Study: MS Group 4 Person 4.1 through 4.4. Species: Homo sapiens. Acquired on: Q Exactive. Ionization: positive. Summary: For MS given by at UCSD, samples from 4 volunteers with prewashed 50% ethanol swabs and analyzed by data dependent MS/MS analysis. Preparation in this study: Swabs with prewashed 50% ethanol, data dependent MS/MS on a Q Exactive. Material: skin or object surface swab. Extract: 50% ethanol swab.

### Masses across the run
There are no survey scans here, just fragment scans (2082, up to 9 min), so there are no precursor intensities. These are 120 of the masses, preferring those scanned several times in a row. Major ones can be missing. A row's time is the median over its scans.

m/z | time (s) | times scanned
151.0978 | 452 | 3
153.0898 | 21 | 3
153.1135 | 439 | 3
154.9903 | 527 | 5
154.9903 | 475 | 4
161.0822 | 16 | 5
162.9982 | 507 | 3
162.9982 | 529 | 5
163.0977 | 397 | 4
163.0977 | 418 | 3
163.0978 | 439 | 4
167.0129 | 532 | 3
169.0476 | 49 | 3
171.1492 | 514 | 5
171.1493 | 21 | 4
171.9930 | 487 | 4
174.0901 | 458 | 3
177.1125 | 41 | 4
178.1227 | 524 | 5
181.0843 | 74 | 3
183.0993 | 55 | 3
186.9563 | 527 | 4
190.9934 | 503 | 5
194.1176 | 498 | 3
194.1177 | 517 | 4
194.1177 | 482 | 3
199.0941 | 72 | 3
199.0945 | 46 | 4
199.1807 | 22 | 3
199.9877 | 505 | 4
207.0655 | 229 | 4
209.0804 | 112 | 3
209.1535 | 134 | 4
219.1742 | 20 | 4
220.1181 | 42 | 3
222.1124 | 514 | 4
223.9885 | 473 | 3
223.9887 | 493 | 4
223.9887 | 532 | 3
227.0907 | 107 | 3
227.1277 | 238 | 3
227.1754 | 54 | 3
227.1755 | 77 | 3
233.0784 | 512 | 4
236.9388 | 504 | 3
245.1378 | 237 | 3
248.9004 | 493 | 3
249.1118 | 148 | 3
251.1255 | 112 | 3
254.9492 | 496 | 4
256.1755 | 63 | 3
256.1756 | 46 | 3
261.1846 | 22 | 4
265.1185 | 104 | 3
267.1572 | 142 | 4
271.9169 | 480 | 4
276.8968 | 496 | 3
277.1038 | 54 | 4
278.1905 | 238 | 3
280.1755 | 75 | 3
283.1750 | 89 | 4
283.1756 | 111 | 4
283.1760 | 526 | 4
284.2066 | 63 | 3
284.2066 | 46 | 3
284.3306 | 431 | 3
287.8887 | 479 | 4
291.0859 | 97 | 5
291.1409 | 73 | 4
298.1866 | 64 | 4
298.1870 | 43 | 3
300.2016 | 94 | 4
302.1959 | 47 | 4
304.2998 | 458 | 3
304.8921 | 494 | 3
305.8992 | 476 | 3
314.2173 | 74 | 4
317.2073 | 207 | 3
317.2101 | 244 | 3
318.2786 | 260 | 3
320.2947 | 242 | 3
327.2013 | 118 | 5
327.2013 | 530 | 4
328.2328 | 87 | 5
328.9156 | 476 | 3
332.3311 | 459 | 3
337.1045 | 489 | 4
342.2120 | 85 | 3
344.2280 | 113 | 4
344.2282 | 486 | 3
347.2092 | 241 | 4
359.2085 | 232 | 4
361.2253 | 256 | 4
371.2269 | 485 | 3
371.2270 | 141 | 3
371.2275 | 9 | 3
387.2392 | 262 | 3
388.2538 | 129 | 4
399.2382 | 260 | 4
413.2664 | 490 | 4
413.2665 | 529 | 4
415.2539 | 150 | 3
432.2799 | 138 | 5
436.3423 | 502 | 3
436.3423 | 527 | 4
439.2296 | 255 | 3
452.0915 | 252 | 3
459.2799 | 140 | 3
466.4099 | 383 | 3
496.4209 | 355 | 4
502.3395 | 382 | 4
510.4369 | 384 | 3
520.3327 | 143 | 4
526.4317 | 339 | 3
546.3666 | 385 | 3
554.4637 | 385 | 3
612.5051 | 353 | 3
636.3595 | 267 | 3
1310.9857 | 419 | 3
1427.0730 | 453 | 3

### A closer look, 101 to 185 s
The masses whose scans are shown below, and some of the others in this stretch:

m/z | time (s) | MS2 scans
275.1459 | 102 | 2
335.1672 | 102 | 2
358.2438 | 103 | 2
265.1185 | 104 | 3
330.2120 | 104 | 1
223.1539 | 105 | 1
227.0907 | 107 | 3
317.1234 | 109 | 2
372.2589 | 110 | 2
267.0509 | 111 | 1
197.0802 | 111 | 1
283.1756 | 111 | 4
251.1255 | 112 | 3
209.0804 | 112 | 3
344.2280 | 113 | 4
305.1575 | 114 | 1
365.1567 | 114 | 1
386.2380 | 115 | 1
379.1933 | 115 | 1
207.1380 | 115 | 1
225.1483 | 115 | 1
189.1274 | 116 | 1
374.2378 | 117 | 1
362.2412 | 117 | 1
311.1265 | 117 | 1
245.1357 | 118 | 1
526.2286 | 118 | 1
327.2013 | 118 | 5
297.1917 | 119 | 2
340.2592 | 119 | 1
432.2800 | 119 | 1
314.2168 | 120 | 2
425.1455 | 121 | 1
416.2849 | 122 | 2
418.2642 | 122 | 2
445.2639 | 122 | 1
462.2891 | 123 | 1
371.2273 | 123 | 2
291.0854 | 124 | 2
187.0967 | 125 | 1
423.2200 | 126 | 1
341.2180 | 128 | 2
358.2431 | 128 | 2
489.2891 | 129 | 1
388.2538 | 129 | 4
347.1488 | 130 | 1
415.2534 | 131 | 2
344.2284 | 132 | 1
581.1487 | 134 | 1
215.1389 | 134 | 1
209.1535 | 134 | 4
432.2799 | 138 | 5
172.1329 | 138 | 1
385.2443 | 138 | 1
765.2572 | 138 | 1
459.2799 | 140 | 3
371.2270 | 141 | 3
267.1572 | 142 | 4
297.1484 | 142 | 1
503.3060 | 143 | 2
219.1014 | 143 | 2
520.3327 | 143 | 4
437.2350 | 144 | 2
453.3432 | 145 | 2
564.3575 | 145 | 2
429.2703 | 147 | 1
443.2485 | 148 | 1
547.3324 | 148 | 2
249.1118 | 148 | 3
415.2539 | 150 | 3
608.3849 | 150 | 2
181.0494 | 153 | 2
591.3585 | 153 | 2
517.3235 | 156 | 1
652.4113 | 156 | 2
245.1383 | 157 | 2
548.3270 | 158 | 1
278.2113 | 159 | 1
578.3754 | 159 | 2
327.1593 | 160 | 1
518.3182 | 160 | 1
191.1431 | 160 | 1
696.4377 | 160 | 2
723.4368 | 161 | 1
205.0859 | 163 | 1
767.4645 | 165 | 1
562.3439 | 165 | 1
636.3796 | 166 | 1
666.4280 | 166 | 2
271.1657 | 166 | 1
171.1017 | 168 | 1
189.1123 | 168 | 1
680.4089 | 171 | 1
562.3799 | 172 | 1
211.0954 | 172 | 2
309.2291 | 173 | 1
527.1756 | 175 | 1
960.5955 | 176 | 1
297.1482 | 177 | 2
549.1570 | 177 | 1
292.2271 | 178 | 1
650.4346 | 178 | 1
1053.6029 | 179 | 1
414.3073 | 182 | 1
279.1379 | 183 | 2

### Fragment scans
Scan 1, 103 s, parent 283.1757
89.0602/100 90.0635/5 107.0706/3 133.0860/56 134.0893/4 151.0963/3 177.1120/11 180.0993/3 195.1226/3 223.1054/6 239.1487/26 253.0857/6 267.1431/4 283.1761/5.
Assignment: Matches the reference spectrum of Hexaethylene glycol. Formula C12H26O7, ion [M+H]+, structure OCCOCCOCCOCCOCCOCCO.
Peaks:
- 283.1761: C12H27O7+ (precursor)
- 239.1487: C10H23O6+ (loss of C2H4O)
- 195.1226: C8H19O5+ (loss of C4H8O2)
- 151.0963: C6H15O4+
- 89.0602: C4H9O2+

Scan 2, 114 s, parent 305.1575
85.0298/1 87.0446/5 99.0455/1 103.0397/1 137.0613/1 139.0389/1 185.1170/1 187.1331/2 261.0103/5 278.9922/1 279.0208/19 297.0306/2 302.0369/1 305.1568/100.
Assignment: Comes out with scan 1, and the two masses fit one molecule, C12H26O7, as [M+H]+ there and [M+Na]+ here. That would make the ion C12H26NaO7+.

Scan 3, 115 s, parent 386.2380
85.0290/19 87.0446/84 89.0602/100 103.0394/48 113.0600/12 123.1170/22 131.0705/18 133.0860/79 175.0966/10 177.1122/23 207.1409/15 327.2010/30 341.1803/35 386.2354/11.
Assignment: Likely formula C16H32O9 ([M+NH4]+, ion C16H36NO9+). (p = 0.94).
Peaks:
- 386.2354: C16H36NO9+ (precursor)
- 341.1803: C14H29O9+ (loss of C2H7N)
- 327.2010: C14H31O8+ (loss of C2H5NO)
- 175.0966: C8H15O4+
- 131.0705: C6H11O3+
- 123.1170: C9H15+
- 113.0600: C6H9O2+
- 103.0394: C4H7O3+
- 89.0602: C4H9O2+
- 87.0446: C4H7O2+
- 85.0290: C4H5O2+
Structure candidates for C16H32O9 [M+NH4]+, most likely first:
- CCOC(=O)COCCOCCOCCOCCOCCOCCO (11%)
- OCCOCCOCCOC=COCCOCCOCCOCCO (in silico) (3%)
- none of these (86%)

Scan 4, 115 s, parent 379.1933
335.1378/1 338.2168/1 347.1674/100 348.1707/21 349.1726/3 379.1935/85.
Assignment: Best ion formula, uncertain: C22H24FN4O+. (p = 0.56).
Peaks:
- 379.1935: C22H24FN4O+ (precursor)
- 347.1674: C21H20FN4+ (loss of CH4O)

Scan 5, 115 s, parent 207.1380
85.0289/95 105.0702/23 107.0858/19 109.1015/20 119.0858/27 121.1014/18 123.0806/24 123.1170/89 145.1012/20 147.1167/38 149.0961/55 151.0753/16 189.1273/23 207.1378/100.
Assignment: Ion formula C13H19O2+; adduct and structure open. (p = 0.99).
Peaks:
- 207.1378: C13H19O2+ (precursor)
- 189.1273: C13H17O+ (loss of H2O)
- 151.0753: C9H11O2+ (loss of C4H8)
- 149.0961: C10H13O+ (loss of C3H6O)
- 147.1167: C11H15+ (loss of C2H4O2)
- 145.1012: C11H13+ (loss of C2H6O2)
- 123.1170: C9H15+ (loss of C4H4O2)
- 123.0806: C8H11O+ (loss of C5H8O)
- 121.1014: C9H13+ (loss of C4H6O2)
- 119.0858: C9H11+ (loss of C4H8O2)
- 109.1015: C8H13+ (loss of C5H6O2)
- 107.0858: C8H11+
- 105.0702: C8H9+
- 85.0289: C4H5O2+

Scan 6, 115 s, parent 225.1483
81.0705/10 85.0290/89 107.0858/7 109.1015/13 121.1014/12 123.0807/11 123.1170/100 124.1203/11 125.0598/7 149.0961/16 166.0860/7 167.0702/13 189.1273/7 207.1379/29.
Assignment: Ion formula C13H21O3+; adduct and structure open. (p = 1.00).
Peaks:
- 207.1379: C13H19O2+ (loss of H2O)
- 189.1273: C13H17O+ (loss of 2 H2O)
- 167.0702: C9H11O3+ (loss of C4H10)
- 149.0961: C10H13O+ (loss of C3H8O2)
- 125.0598: C7H9O2+
- 123.1170: C9H15+
- 123.0807: C8H11O+
- 121.1014: C9H13+
- 109.1015: C8H13+
- 107.0858: C8H11+
- 85.0290: C4H5O2+
- 81.0705: C6H9+

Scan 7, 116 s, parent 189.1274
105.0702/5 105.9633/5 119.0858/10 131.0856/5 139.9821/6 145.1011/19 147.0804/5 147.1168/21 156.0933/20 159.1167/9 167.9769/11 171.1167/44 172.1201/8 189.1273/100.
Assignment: Ion formula C13H17O+; adduct and structure open. (p = 1.00).
Peaks:
- 189.1273: C13H17O+ (precursor)
- 171.1167: C13H15+ (loss of H2O)
- 159.1167: C12H15+ (loss of CH2O)
- 156.0933: C12H12+•
- 147.1168: C11H15+ (loss of C2H2O)
- 147.0804: C10H11O+ (loss of C3H6)
- 145.1011: C11H13+ (loss of C2H4O)
- 131.0856: C10H11+ (loss of C3H6O)
- 119.0858: C9H11+ (loss of C4H6O)
- 105.0702: C8H9+ (loss of C5H8O)

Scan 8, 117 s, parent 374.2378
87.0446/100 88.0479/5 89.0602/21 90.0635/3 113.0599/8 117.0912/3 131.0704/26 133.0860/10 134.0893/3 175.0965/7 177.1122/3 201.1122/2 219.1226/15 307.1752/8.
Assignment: By mass alone: 131.0704 C6H11O3+, 113.0599 C6H9O2+, 89.0602 C4H9O2+, 87.0446 C4H7O2+. Possible markers: 89.0602 (polyethylene glycol unit). No formula scored well. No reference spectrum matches.

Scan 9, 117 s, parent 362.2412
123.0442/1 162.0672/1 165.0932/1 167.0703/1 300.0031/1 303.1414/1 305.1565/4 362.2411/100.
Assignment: Ion formula C18H33N3NaO3+; adduct and structure open. This ion alone may not settle the call.

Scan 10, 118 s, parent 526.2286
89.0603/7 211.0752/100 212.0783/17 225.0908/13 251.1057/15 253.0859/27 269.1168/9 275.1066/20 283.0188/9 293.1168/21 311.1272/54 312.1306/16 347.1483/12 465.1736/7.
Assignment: Likely formula C25H32O11 ([M+NH4]+, ion C25H36NO11+). (p = 0.98).
Peaks:
- 347.1483: C19H23O6+
- 275.1066: C19H15O2+
- 269.1168: C17H17O3+
- 253.0859: C16H13O3+
- 251.1057: C17H15O2+
- 225.0908: C15H13O2+
- 211.0752: C14H11O2+
- 89.0603: C4H9O2+

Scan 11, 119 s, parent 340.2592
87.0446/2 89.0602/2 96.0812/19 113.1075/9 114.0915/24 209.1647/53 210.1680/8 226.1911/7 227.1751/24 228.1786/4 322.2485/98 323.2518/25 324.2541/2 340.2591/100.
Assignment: [M+H]+ of C18H33N3O3, probably O=C1CCCCCNC(=O)CCCCCNC(=O)CCCCCN1. (p = 0.73). Likely class: Lactams.
Peaks:
- 340.2591: C18H34N3O3+ (precursor)
- 322.2485: C18H32N3O2+ (loss of H2O)
- 227.1751: C12H23N2O2+
- 226.1911: C12H24N3O+
- 209.1647: C12H21N2O+
- 114.0915: C6H12NO+
- 113.1075: C6H13N2+
- 96.0812: C6H10N+
Structure candidates for C18H33N3O3 [M+H]+, most likely first:
- O=C1CCCCCNC(=O)CCCCCNC(=O)CCCCCN1 (73%)
- none of these (27%)

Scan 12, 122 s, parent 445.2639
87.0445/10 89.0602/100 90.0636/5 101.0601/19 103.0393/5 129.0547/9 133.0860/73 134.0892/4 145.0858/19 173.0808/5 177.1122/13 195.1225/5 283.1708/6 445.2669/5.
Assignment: Likely formula C19H40O11 ([M+H]+, ion C19H41O11+). (p = 0.97). Likely class: Glycerolipids.
Peaks:
- 445.2669: C19H41O11+ (precursor)
- 195.1225: C8H19O5+
- 173.0808: C8H13O4+
- 145.0858: C7H13O3+
- 129.0547: C6H9O3+
- 103.0393: C4H7O3+
- 101.0601: C5H9O2+
- 89.0602: C4H9O2+
- 87.0445: C4H7O2+

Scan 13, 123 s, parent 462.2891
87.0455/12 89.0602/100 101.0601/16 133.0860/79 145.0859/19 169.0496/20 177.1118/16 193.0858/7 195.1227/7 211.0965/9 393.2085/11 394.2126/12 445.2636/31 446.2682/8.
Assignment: Comes out with scan 12, and the two masses fit one molecule, C19H40O11, as [M+H]+ there and [M+NH4]+ here. So this ion is probably C19H44NO11+.
Peaks:
- 445.2636: C19H41O11+ (loss of NH3)
- 211.0965: C11H15O4+
- 195.1227: C8H19O5+
- 193.0858: C11H13O3+
- 169.0496: C8H9O4+
- 145.0859: C7H13O3+
- 101.0601: C5H9O2+
- 89.0602: C4H9O2+

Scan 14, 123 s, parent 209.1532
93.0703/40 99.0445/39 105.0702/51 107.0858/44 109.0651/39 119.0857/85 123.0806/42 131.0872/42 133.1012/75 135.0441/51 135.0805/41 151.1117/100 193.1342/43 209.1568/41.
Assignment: Likely formula C13H20O2 ([M+H]+, ion C13H21O2+). (p = 0.92).
Peaks:
- 151.1117: C10H15O+ (loss of C3H6O)
- 135.0805: C9H11O+ (loss of C4H10O)
- 123.0806: C8H11O+ (loss of C5H10O)
- 119.0857: C9H11+ (loss of C4H10O2)
- 109.0651: C7H9O+
- 107.0858: C8H11+
- 105.0702: C8H9+
- 99.0445: C5H7O2+
- 93.0703: C7H9+
Structure candidates for C13H20O2 [M+H]+, most likely first:
- CC(=O)C=CC12OC1(C)CCCC2(C)C (9%)
- CC(=O)C=CC1C(C)=CC(O)CC1(C)C (3%)
- none of these (88%)

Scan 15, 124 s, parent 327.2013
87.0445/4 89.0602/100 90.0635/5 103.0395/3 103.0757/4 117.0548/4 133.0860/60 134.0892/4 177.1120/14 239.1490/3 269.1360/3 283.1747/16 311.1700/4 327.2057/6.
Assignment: Ion formula C14H31O8+; adduct and structure open. (p = 1.00). Likely class: Organooxygen compounds.
Peaks:
- 283.1747: C12H27O7+ (loss of C2H4O)
- 117.0548: C5H9O3+
- 89.0602: C4H9O2+

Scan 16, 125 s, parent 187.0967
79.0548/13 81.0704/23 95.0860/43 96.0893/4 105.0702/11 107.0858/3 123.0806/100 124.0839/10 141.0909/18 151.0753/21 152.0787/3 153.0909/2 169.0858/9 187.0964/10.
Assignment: Ion formula C9H15O4+; adduct and structure open. (p = 1.00).
Peaks:
- 187.0964: C9H15O4+ (precursor)
- 169.0858: C9H13O3+ (loss of H2O)
- 151.0753: C9H11O2+ (loss of 2 H2O)
- 141.0909: C8H13O2+ (loss of CH2O2)
- 123.0806: C8H11O+ (loss of CH2O2 + H2O)
- 105.0702: C8H9+
- 95.0860: C7H11+ (loss of C2H4O4)
- 81.0704: C6H9+
- 79.0548: C6H7+

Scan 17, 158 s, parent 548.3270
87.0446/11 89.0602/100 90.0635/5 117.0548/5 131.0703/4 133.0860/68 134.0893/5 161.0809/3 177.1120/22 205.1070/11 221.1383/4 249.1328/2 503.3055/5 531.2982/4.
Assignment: Likely formula C23H46O13 ([M+NH4]+, ion C23H50NO13+). (p = 0.99).
Peaks:
- 503.3055: C22H47O12+ (loss of CH3NO)
- 205.1070: C9H17O5+
- 131.0703: C6H11O3+
- 117.0548: C5H9O3+
- 89.0602: C4H9O2+
- 87.0446: C4H7O2+
Structure candidates for C23H46O13 [M+NH4]+, most likely first:
- O=C(O)CCOCCOCCOCCOCCOCCOCCOCCOCCOCCOCCO (20%)
- COC(=O)COCCOCCOCCOCCOCCOCCOCCOCCOCCOCCO (12%)
- O=COCCOCCOCCOCCOCCOCCOCCOCCOCCOCCOCCO (in silico) (11%)
- none of these (57%)

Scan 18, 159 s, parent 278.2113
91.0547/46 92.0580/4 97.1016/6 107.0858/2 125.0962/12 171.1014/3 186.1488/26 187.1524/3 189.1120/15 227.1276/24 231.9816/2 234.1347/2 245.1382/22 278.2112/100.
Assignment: Likely formula C17H28NO2 ([M]+, ion C17H28NO2+). (p = 0.92).
Peaks:
- 278.2112: C17H28NO2+ (precursor)
- 186.1488: C10H20NO2+ (loss of C7H8)
- 125.0962: C8H13O+
- 107.0858: C8H11+
- 97.1016: C7H13+
- 91.0547: C7H7+
Structure candidates for C17H28NO2 [M]+, most likely first:
- C[N+](C)(CCCCCCCC(=O)O)Cc1ccccc1 (in silico) (20%)
- none of these (80%)

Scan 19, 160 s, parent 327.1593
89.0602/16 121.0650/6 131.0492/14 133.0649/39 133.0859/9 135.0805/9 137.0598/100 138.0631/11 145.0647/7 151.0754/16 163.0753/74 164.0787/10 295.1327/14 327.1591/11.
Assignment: Ion formula C20H23O4+; adduct and structure open. (p = 1.00).
Peaks:
- 327.1591: C20H23O4+ (precursor)
- 295.1327: C19H19O3+ (loss of CH4O)
- 163.0753: C10H11O2+
- 151.0754: C9H11O2+
- 145.0647: C10H9O+
- 137.0598: C8H9O2+
- 135.0805: C9H11O+
- 133.0649: C9H9O+
- 131.0492: C9H7O+
- 121.0650: C8H9O+

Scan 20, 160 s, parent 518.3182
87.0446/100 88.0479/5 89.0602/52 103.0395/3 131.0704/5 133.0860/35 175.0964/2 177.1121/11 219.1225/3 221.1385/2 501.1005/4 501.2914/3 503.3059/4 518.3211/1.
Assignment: Level 3: related to the [M+NH4]+ ion of undecaethylene glycol, OCCOCCOCCOCCOCCOCCOCCOCCOCCOCCOCCO, with -H2 (-2.0157 Da). (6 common, 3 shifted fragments) Formula C22H44O12, [M+NH4]+. The link is tentative.
Peaks:
- 518.3211: C22H48NO12+ (precursor)
- 501.2914: C22H45O12+ (loss of NH3)
- 221.1385: C10H21O5+
- 219.1225: C10H19O5+
- 175.0964: C8H15O4+
- 131.0704: C6H11O3+
- 89.0602: C4H9O2+
- 87.0446: C4H7O2+

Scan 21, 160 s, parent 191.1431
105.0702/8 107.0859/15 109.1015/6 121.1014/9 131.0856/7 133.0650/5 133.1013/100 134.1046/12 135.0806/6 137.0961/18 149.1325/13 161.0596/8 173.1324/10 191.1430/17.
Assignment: Ion formula C13H19O+; adduct and structure open. (p = 1.00).
Peaks:
- 191.1430: C13H19O+ (precursor)
- 173.1324: C13H17+ (loss of H2O)
- 149.1325: C11H17+ (loss of C2H2O)
- 137.0961: C9H13O+ (loss of C4H6)
- 135.0806: C9H11O+ (loss of C4H8)
- 133.0650: C9H9O+ (loss of C4H10)
- 131.0856: C10H11+ (loss of C3H8O)
- 121.1014: C9H13+ (loss of C4H6O)
- 109.1015: C8H13+ (loss of C5H6O)
- 107.0859: C8H11+ (loss of C5H8O)
- 105.0702: C8H9+ (loss of C5H10O)
Structure candidates, most likely first:
- CC1=CC(=O)CC(C)(C)C1C=CC(C)O as [M+H-H2O]+ (4%)
- 4-(2,6,6-Trimethylcyclohexa-1,3-dienyl)but-3-en-2-one, CC(=O)C=CC1=C(C)C=CCC1(C)C as [M+H]+ (4%)
- CC(=O)C=CC1C(C)=CCC(O)C1(C)C as [M+H-H2O]+ (4%)
- Megastigmatrienone, C=CC=CC1C(C)=CC(=O)CC1(C)C as [M+H]+ (3%)
- none of these (85%)

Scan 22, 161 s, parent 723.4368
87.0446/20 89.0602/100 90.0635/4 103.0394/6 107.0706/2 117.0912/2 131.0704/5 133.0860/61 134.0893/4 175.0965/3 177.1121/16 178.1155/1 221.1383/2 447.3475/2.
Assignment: C32H66O17, seen as [M+H]+; assigned to HO-PEG16-OH, OCCOCCOCCOCCOCCOCCOCCOCCOCCOCCOCCOCCOCCOCCOCCOCCO. (p = 0.95).
Peaks:
- 131.0704: C6H11O3+
- 103.0394: C4H7O3+
- 89.0602: C4H9O2+
- 87.0446: C4H7O2+
Structure candidates for C32H66O17 [M+H]+, most likely first:
- HO-PEG16-OH, OCCOCCOCCOCCOCCOCCOCCOCCOCCOCCOCCOCCOCCOCCOCCOCCO (95%)
- none of these (5%)

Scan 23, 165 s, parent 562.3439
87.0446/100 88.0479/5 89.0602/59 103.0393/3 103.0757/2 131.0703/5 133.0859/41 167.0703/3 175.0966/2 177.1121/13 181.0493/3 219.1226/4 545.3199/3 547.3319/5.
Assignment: Likely formula C24H48O13 ([M+NH4]+, ion C24H52NO13+). (p = 0.98).
Peaks:
- 131.0703: C6H11O3+
- 89.0602: C4H9O2+
- 87.0446: C4H7O2+
Structure candidates for C24H48O13 [M+NH4]+, most likely first:
- CC(=O)OCCOCCOCCOCCOCCOCCOCCOCCOCCOCCOCCO (in silico) (22%)
- none of these (78%)

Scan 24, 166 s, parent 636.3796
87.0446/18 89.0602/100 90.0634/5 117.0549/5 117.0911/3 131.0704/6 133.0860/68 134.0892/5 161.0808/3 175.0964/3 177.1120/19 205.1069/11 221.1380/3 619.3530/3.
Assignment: Likely formula C27H54O15 ([M+NH4]+, ion C27H58NO15+). (p = 0.98). Likely class: Carboxylic acids and derivatives.
Peaks:
- 205.1069: C9H17O5+
- 131.0704: C6H11O3+
- 117.0549: C5H9O3+
- 89.0602: C4H9O2+
- 87.0446: C4H7O2+
Structure candidates for C27H54O15 [M+NH4]+, most likely first:
- O=C(O)CCOCCOCCOCCOCCOCCOCCOCCOCCOCCOCCOCCOCCO (18%)
- COC(=O)COCCOCCOCCOCCOCCOCCOCCOCCOCCOCCOCCOCCO (13%)
- O=COCCOCCOCCOCCOCCOCCOCCOCCOCCOCCOCCOCCOCCO (in silico) (5%)
- none of these (64%)

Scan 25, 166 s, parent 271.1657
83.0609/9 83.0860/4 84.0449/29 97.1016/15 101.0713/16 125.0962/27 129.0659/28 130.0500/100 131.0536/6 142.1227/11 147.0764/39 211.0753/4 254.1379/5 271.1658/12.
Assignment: Likely formula C13H22N2O4 ([M+H]+, ion C13H23N2O4+). (p = 0.91).
Peaks:
- 271.1658: C13H23N2O4+ (precursor)
- 254.1379: C13H20NO4+ (loss of NH3)
- 147.0764: C5H11N2O3+
- 142.1227: C8H16NO+
- 130.0500: C5H8NO3+
- 129.0659: C5H9N2O2+
- 125.0962: C8H13O+
- 101.0713: C4H9N2O+
- 97.1016: C7H13+
- 84.0449: C4H6NO+
- 83.0609: C4H7N2+

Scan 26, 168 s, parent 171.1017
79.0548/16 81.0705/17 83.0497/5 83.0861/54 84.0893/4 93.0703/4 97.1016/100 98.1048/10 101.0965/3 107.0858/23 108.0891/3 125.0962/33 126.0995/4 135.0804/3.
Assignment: Ion formula C9H15O3+; adduct and structure open. (p = 1.00).
Peaks:
- 125.0962: C8H13O+ (loss of CH2O2)
- 107.0858: C8H11+ (loss of CH2O2 + H2O)
- 97.1016: C7H13+ (loss of C2H2O3)
- 93.0703: C7H9+ (loss of C2H6O3)
- 83.0861: C6H11+ (loss of C3H4O3)
- 83.0497: C5H7O+ (loss of C4H8O2)
- 81.0705: C6H9+ (loss of C3H6O3)
- 79.0548: C6H7+ (loss of C3H8O3)

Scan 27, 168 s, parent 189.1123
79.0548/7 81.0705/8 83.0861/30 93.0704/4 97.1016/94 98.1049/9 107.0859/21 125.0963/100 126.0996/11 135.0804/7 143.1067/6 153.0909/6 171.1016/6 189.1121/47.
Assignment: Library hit: Azelaic acid; C9H16O4; [M+H]+; OC(=O)CCCCCCCC(=O)O. In shorthand, FA 9:1;O2.
Peaks:
- 189.1121: C9H17O4+ (precursor)
- 171.1016: C9H15O3+ (loss of H2O)
- 153.0909: C9H13O2+ (loss of 2 H2O)
- 143.1067: C8H15O2+ (loss of CH2O2)
- 135.0804: C9H11O+ (loss of 3 H2O)
- 125.0963: C8H13O+ (loss of CH2O2 + H2O)
- 107.0859: C8H11+
- 97.1016: C7H13+ (loss of C2H4O4)
- 93.0704: C7H9+
- 83.0861: C6H11+
- 81.0705: C6H9+
- 79.0548: C6H7+

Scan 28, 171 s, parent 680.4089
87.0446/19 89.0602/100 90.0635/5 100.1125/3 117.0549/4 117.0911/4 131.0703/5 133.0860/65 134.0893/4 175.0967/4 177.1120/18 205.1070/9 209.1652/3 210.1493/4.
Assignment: Likely formula C29H58O16 ([M+NH4]+, ion C29H62NO16+). (p = 0.84).
Peaks:
- 205.1070: C9H17O5+
- 175.0967: C8H15O4+
- 131.0703: C6H11O3+
- 89.0602: C4H9O2+
- 87.0446: C4H7O2+
Structure candidates for C29H58O16 [M+NH4]+, most likely first:
- O=C(O)CCOCCOCCOCCOCCOCCOCCOCCOCCOCCOCCOCCOCCOCCO (21%)
- COC(=O)COCCOCCOCCOCCOCCOCCOCCOCCOCCOCCOCCOCCOCCO (11%)
- O=COCCOCCOCCOCCOCCOCCOCCOCCOCCOCCOCCOCCOCCOCCO (in silico) (4%)
- none of these (64%)

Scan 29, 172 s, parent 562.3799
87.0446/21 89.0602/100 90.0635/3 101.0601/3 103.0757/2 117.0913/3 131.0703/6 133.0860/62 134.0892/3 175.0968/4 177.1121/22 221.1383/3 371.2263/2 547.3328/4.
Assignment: Likely formula C25H52O12 ([M+NH4]+, ion C25H56NO12+). (p = 0.97).
Peaks:
- 131.0703: C6H11O3+
- 89.0602: C4H9O2+
- 87.0446: C4H7O2+
Structure candidates for C25H52O12 [M+NH4]+, most likely first:
- CC(C)OCCOCCOCCOCCOCCOCCOCCOCCOCCOCCOCCO (6%)
- CCOCCOCCOCCOCCOCCOCCOCCOCCOCCOCCOCCOC (5%)
- CC(COCCOCCOCCOCCOCCO)OCC(C)OCC(C)OCCOCCOCCO (in silico) (4%)
- none of these (85%)

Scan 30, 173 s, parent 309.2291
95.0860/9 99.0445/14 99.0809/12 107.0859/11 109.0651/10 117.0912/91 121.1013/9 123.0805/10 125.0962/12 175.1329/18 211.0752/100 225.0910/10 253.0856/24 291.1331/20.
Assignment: By mass alone: 121.1013 C9H13+, 117.0912 C6H13O2+, 109.0651 C7H9O+, 107.0859 C8H11+, 99.0809 C6H11O+, 99.0445 C5H7O2+, 95.0860 C7H11+. No formula scored well. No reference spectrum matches.

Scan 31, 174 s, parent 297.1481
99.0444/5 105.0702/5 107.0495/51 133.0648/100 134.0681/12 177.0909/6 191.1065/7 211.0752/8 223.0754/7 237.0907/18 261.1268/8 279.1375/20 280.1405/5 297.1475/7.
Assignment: Ion formula C19H21O3+; adduct and structure open. (p = 1.00).
Peaks:
- 297.1475: C19H21O3+ (precursor)
- 279.1375: C19H19O2+ (loss of H2O)
- 261.1268: C19H17O+ (loss of 2 H2O)
- 237.0907: C16H13O2+ (loss of C3H8O)
- 223.0754: C15H11O2+ (loss of C4H10O)
- 211.0752: C14H11O2+ (loss of C5H10O)
- 191.1065: C12H15O2+
- 177.0909: C11H13O2+
- 133.0648: C9H9O+
- 107.0495: C7H7O+
- 105.0702: C8H9+
- 99.0444: C5H7O2+

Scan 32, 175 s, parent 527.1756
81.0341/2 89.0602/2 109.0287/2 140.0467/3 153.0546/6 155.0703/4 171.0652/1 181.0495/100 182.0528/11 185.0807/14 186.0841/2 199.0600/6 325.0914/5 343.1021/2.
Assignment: [M+H]+ of C24H30O13; a weak lead is COc1cc(C(=O)OCC2OC(Oc3cc(OC)c(OC)c(OC)c3)C(O)C(O)C2O)cc(OC)c1O or something close to it. (p = 0.53).
Peaks:
- 325.0914: C15H17O8+
- 199.0600: C9H11O5+
- 185.0807: C9H13O4+
- 181.0495: C9H9O4+
- 153.0546: C8H9O3+
Structure candidates for C24H30O13 [M+H]+, most likely first:
- COc1cc(C(=O)OCC2OC(Oc3cc(OC)c(OC)c(OC)c3)C(O)C(O)C2O)cc(OC)c1O (12%)
- COc1cc(OC)c(OC2OC(COC(=O)c3cc(OC)c(O)c(OC)c3)C(O)C(O)C2O)c(OC)c1 (in silico) (4%)
- none of these (84%)

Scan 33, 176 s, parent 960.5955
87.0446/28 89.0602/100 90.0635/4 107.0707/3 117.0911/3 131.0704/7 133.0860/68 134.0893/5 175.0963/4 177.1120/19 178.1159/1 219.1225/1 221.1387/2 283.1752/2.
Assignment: [M+NH4]+ of C42H86O22, probably OCCOCCOCCOCCOCCOCCOCCOCCOCCOCCOCCOCCOCCOCCOCCOCCOCCOCCOCCOCCOCCO. (p = 0.77).
Peaks:
- 175.0963: C8H15O4+
- 131.0704: C6H11O3+
- 89.0602: C4H9O2+
- 87.0446: C4H7O2+
Structure candidates for C42H86O22 [M+NH4]+, most likely first:
- OCCOCCOCCOCCOCCOCCOCCOCCOCCOCCOCCOCCOCCOCCOCCOCCOCCOCCOCCOCCOCCO (77%)
- none of these (23%)

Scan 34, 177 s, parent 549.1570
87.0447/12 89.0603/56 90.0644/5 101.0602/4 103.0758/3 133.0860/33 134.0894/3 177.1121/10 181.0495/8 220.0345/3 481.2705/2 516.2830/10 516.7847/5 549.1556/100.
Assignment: Appears at about the same time as scan 32, and the two masses fit one molecule, C24H30O13, as [M+H]+ there and [M+Na]+ here. So this ion is probably C24H30NaO13+.
Peaks:
- 549.1556: C24H30NaO13+ (precursor)
- 181.0495: C9H9O4+
- 103.0758: C5H11O2+
- 101.0602: C5H9O2+
- 89.0603: C4H9O2+
- 87.0447: C4H7O2+

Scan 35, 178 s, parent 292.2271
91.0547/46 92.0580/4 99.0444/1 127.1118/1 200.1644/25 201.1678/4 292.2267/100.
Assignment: Likely formula C18H30NO2 ([M]+, ion C18H30NO2+). (p = 0.95).
Peaks:
- 292.2267: C18H30NO2+ (precursor)
- 200.1644: C11H22NO2+ (loss of C7H8)
- 91.0547: C7H7+
Structure candidates for C18H30NO2 [M]+, most likely first:
- C[N+](C)(CCCCCCCCC(=O)O)Cc1ccccc1 (in silico) (21%)
- none of these (79%)

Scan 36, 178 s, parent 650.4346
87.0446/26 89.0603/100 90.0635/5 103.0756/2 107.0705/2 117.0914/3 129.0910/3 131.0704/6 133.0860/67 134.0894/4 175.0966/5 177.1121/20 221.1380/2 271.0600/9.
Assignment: Likely formula C29H60O14 ([M+NH4]+, ion C29H64NO14+). (p = 0.91).
Peaks:
- 175.0966: C8H15O4+
- 131.0704: C6H11O3+
- 89.0603: C4H9O2+
- 87.0446: C4H7O2+

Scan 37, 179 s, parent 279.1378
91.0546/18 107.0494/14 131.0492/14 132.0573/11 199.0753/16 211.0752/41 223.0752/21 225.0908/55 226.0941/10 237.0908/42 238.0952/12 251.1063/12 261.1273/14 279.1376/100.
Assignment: Ion formula C19H19O2+; adduct and structure open. (p = 1.00).
Peaks:
- 279.1376: C19H19O2+ (precursor)
- 261.1273: C19H17O+ (loss of H2O)
- 251.1063: C17H15O2+ (loss of C2H4)
- 237.0908: C16H13O2+ (loss of C3H6)
- 225.0908: C15H13O2+ (loss of C4H6)
- 223.0752: C15H11O2+ (loss of C4H8)
- 211.0752: C14H11O2+ (loss of C5H8)
- 199.0753: C13H11O2+ (loss of C6H8)
- 132.0573: C9H8O+•
- 131.0492: C9H7O+
- 107.0494: C7H7O+
- 91.0546: C7H7+

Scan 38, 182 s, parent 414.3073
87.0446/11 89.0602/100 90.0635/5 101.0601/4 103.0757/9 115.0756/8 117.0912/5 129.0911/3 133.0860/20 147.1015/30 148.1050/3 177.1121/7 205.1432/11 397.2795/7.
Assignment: Likely formula C19H40O8 ([M+NH4]+, ion C19H44NO8+). (p = 0.92). Likely class: Organooxygen compounds.
Peaks:
- 397.2795: C19H41O8+ (loss of NH3)
- 205.1432: C10H21O4+
- 147.1015: C7H15O3+
- 117.0912: C6H13O2+
- 115.0756: C6H11O2+
- 103.0757: C5H11O2+
- 101.0601: C5H9O2+
- 89.0602: C4H9O2+
- 87.0446: C4H7O2+

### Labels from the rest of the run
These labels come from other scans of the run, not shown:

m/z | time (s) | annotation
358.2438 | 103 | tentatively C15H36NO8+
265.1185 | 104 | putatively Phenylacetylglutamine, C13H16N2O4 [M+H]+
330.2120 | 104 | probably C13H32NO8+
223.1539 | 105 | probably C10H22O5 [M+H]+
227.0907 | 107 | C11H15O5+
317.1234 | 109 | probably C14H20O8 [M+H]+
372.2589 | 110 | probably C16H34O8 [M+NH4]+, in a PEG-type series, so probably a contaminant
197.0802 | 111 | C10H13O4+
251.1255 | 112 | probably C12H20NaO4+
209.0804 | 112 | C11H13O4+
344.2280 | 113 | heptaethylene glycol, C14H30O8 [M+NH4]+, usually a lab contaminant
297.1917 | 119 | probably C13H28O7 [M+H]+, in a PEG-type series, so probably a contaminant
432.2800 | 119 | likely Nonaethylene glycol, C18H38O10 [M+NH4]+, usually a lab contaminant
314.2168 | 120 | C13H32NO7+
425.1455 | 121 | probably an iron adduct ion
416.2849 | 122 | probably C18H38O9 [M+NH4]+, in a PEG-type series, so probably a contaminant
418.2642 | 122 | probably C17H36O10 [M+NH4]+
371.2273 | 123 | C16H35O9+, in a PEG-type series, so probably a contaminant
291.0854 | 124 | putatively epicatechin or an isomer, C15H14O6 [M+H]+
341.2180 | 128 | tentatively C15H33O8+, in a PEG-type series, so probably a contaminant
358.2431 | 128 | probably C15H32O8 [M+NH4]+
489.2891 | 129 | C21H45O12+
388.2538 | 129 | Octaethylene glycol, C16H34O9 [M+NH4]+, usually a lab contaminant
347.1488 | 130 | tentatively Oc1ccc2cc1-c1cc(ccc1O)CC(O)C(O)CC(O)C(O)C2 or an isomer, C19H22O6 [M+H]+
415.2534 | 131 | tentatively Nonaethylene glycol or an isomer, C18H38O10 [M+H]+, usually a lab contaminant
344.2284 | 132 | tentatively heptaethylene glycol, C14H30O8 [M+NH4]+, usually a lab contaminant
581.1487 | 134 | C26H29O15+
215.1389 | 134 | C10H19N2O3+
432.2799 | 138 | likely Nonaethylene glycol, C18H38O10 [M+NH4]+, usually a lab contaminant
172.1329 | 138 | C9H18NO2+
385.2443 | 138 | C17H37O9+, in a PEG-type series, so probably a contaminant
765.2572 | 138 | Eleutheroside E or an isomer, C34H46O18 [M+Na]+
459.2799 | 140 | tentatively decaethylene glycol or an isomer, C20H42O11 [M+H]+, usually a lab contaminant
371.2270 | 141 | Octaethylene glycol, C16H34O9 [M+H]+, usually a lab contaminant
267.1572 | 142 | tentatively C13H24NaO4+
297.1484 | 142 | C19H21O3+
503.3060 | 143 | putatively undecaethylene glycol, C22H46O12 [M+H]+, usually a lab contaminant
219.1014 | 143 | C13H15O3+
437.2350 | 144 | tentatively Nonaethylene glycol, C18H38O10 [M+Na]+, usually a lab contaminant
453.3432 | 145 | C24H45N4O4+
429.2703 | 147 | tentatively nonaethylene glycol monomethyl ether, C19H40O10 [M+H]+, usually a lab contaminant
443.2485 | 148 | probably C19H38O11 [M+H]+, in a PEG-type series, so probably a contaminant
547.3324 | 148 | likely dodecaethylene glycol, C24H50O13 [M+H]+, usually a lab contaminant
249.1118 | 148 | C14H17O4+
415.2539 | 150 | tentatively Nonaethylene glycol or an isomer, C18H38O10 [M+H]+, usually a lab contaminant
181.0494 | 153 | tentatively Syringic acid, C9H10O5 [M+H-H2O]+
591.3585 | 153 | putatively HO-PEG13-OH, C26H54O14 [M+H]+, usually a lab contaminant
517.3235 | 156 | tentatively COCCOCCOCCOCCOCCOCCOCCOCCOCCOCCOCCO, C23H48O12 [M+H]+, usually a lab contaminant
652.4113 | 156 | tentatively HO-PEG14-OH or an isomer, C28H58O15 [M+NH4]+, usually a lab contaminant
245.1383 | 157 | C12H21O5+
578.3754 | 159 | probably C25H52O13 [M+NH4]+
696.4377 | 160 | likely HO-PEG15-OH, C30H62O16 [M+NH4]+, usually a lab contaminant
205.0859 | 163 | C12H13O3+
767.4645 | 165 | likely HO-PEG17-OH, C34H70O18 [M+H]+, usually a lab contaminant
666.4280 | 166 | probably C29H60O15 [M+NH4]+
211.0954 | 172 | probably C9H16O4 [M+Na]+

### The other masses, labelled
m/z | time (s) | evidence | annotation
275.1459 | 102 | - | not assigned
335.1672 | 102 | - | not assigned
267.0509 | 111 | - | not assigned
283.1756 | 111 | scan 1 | putatively Hexaethylene glycol, C12H26O7 [M+H]+, usually a lab contaminant
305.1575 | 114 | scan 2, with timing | probably [M+Na]+ of the molecule that gives 283.1756 (putatively Hexaethylene glycol), usually a lab contaminant
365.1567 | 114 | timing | probably [M+K]+ of the molecule that gives 344.2280 (heptaethylene glycol), usually a lab contaminant
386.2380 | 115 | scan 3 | probably C16H32O9 [M+NH4]+
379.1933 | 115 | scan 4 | tentatively C22H24FN4O+
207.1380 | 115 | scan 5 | C13H19O2+
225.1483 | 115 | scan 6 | C13H21O3+
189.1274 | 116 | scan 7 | C13H17O+
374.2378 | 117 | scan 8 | not assigned
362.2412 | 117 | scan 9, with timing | probably [M+Na]+ of the molecule that gives 340.2592 (likely O=C1CCCCCNC(=O)CCCCCNC(=O)CCCCCN1), usually a lab contaminant
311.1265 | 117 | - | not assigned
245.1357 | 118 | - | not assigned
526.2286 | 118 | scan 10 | probably C25H32O11 [M+NH4]+
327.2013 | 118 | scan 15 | C14H31O8+, in a PEG-type series, so probably a contaminant
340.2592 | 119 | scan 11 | likely O=C1CCCCCNC(=O)CCCCCNC(=O)CCCCCN1, C18H33N3O3 [M+H]+, usually a lab contaminant
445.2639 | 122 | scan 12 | probably C19H40O11 [M+H]+
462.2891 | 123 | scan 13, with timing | probably [M+NH4]+ of the molecule that gives 445.2639 (C19H40O11)
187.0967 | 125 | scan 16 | C9H15O4+
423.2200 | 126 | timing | probably [M+Na]+ of the molecule that gives 418.2642 (C17H36O10)
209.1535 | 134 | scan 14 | probably C13H20O2 [M+H]+
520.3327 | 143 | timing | probably [M+NH4]+ of the molecule that gives 503.3060 (putatively undecaethylene glycol), usually a lab contaminant
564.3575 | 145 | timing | probably [M+NH4]+ of the molecule that gives 547.3324 (likely dodecaethylene glycol), usually a lab contaminant
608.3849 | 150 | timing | probably [M+NH4]+ of the molecule that gives 591.3585 (putatively HO-PEG13-OH), usually a lab contaminant
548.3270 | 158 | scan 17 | probably C23H46O13 [M+NH4]+, in a PEG-type series, so probably a contaminant
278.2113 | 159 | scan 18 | probably C17H28NO2 [M]+
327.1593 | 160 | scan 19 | C20H23O4+
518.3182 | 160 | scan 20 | probably C22H44O12 [M+NH4]+
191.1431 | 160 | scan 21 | C13H19O+
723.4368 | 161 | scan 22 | HO-PEG16-OH, C32H66O17 [M+H]+, usually a lab contaminant
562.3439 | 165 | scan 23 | probably C24H48O13 [M+NH4]+
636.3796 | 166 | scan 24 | probably C27H54O15 [M+NH4]+, in a PEG-type series, so probably a contaminant
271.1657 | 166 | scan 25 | probably C13H22N2O4 [M+H]+
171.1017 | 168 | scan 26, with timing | probably [M+H-H2O]+ of the molecule that gives 189.1123 (putatively Azelaic acid)
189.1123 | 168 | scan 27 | putatively Azelaic acid, C9H16O4 [M+H]+
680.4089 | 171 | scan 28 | probably C29H58O16 [M+NH4]+
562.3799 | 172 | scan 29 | probably C25H52O12 [M+NH4]+
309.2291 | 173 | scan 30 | not assigned
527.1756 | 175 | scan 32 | tentatively COc1cc(C(=O)OCC2OC(Oc3cc(OC)c(OC)c(OC)c3)C(O)C(O)C2O)cc(OC)c1O or an isomer, C24H30O13 [M+H]+
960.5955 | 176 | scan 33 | likely OCCOCCOCCOCCOCCOCCOCCOCCOCCOCCOCCOCCOCCOCCOCCOCCOCCOCCOCCOCCOCCO, C42H86O22 [M+NH4]+, usually a lab contaminant
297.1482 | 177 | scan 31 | C19H21O3+
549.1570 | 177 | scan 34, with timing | probably [M+Na]+ of the molecule that gives 527.1756 (C24H30O13)
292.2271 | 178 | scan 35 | probably C18H30NO2 [M]+
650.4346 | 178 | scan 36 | probably C29H60O14 [M+NH4]+
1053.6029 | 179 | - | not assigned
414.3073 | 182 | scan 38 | probably C19H40O8 [M+NH4]+
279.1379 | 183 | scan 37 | C19H19O2+

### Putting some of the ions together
- At 111 s, 2 masses probably come from one molecule, putatively Hexaethylene glycol (C12H26O7), usually a lab contaminant: 283.1756 [M+H]+ and 305.1575 [M+Na]+.
- At 113 s, 2 masses probably come from one molecule, heptaethylene glycol (C14H30O8), usually a lab contaminant: 344.2280 [M+NH4]+ and 365.1567 [M+K]+.
- At 119 s, 2 masses probably come from one molecule, likely O=C1CCCCCNC(=O)CCCCCNC(=O)CCCCCN1 (C18H33N3O3), usually a lab contaminant: 340.2592 [M+H]+ and 362.2412 [M+Na]+.
- At 122 s, 2 masses probably come from one molecule, C17H36O10: 418.2642 [M+NH4]+ and 423.2200 [M+Na]+.
- At 122 s, 2 masses probably come from one molecule, C19H40O11: 445.2639 [M+H]+ and 462.2891 [M+NH4]+.
- At 143 s, 2 masses probably come from one molecule, putatively undecaethylene glycol (C22H46O12), usually a lab contaminant: 503.3060 [M+H]+ and 520.3327 [M+NH4]+.
- At 148 s, 2 masses probably come from one molecule, likely dodecaethylene glycol (C24H50O13), usually a lab contaminant: 547.3324 [M+H]+ and 564.3575 [M+NH4]+.
- At 153 s, 2 masses probably come from one molecule, putatively HO-PEG13-OH (C26H54O14), usually a lab contaminant: 591.3585 [M+H]+ and 608.3849 [M+NH4]+.
- At 168 s, 2 masses probably come from one molecule, putatively Azelaic acid (C9H16O4): 189.1123 [M+H]+ and 171.1017 [M+H-H2O]+.
- At 175 s, 2 masses probably come from one molecule, tentatively COc1cc(C(=O)OCC2OC(Oc3cc(OC)c(OC)c(OC)c3)C(O)C(O)C2O)cc(OC)c1O or an isomer (C24H30O13): 527.1756 [M+H]+ and 549.1570 [M+Na]+.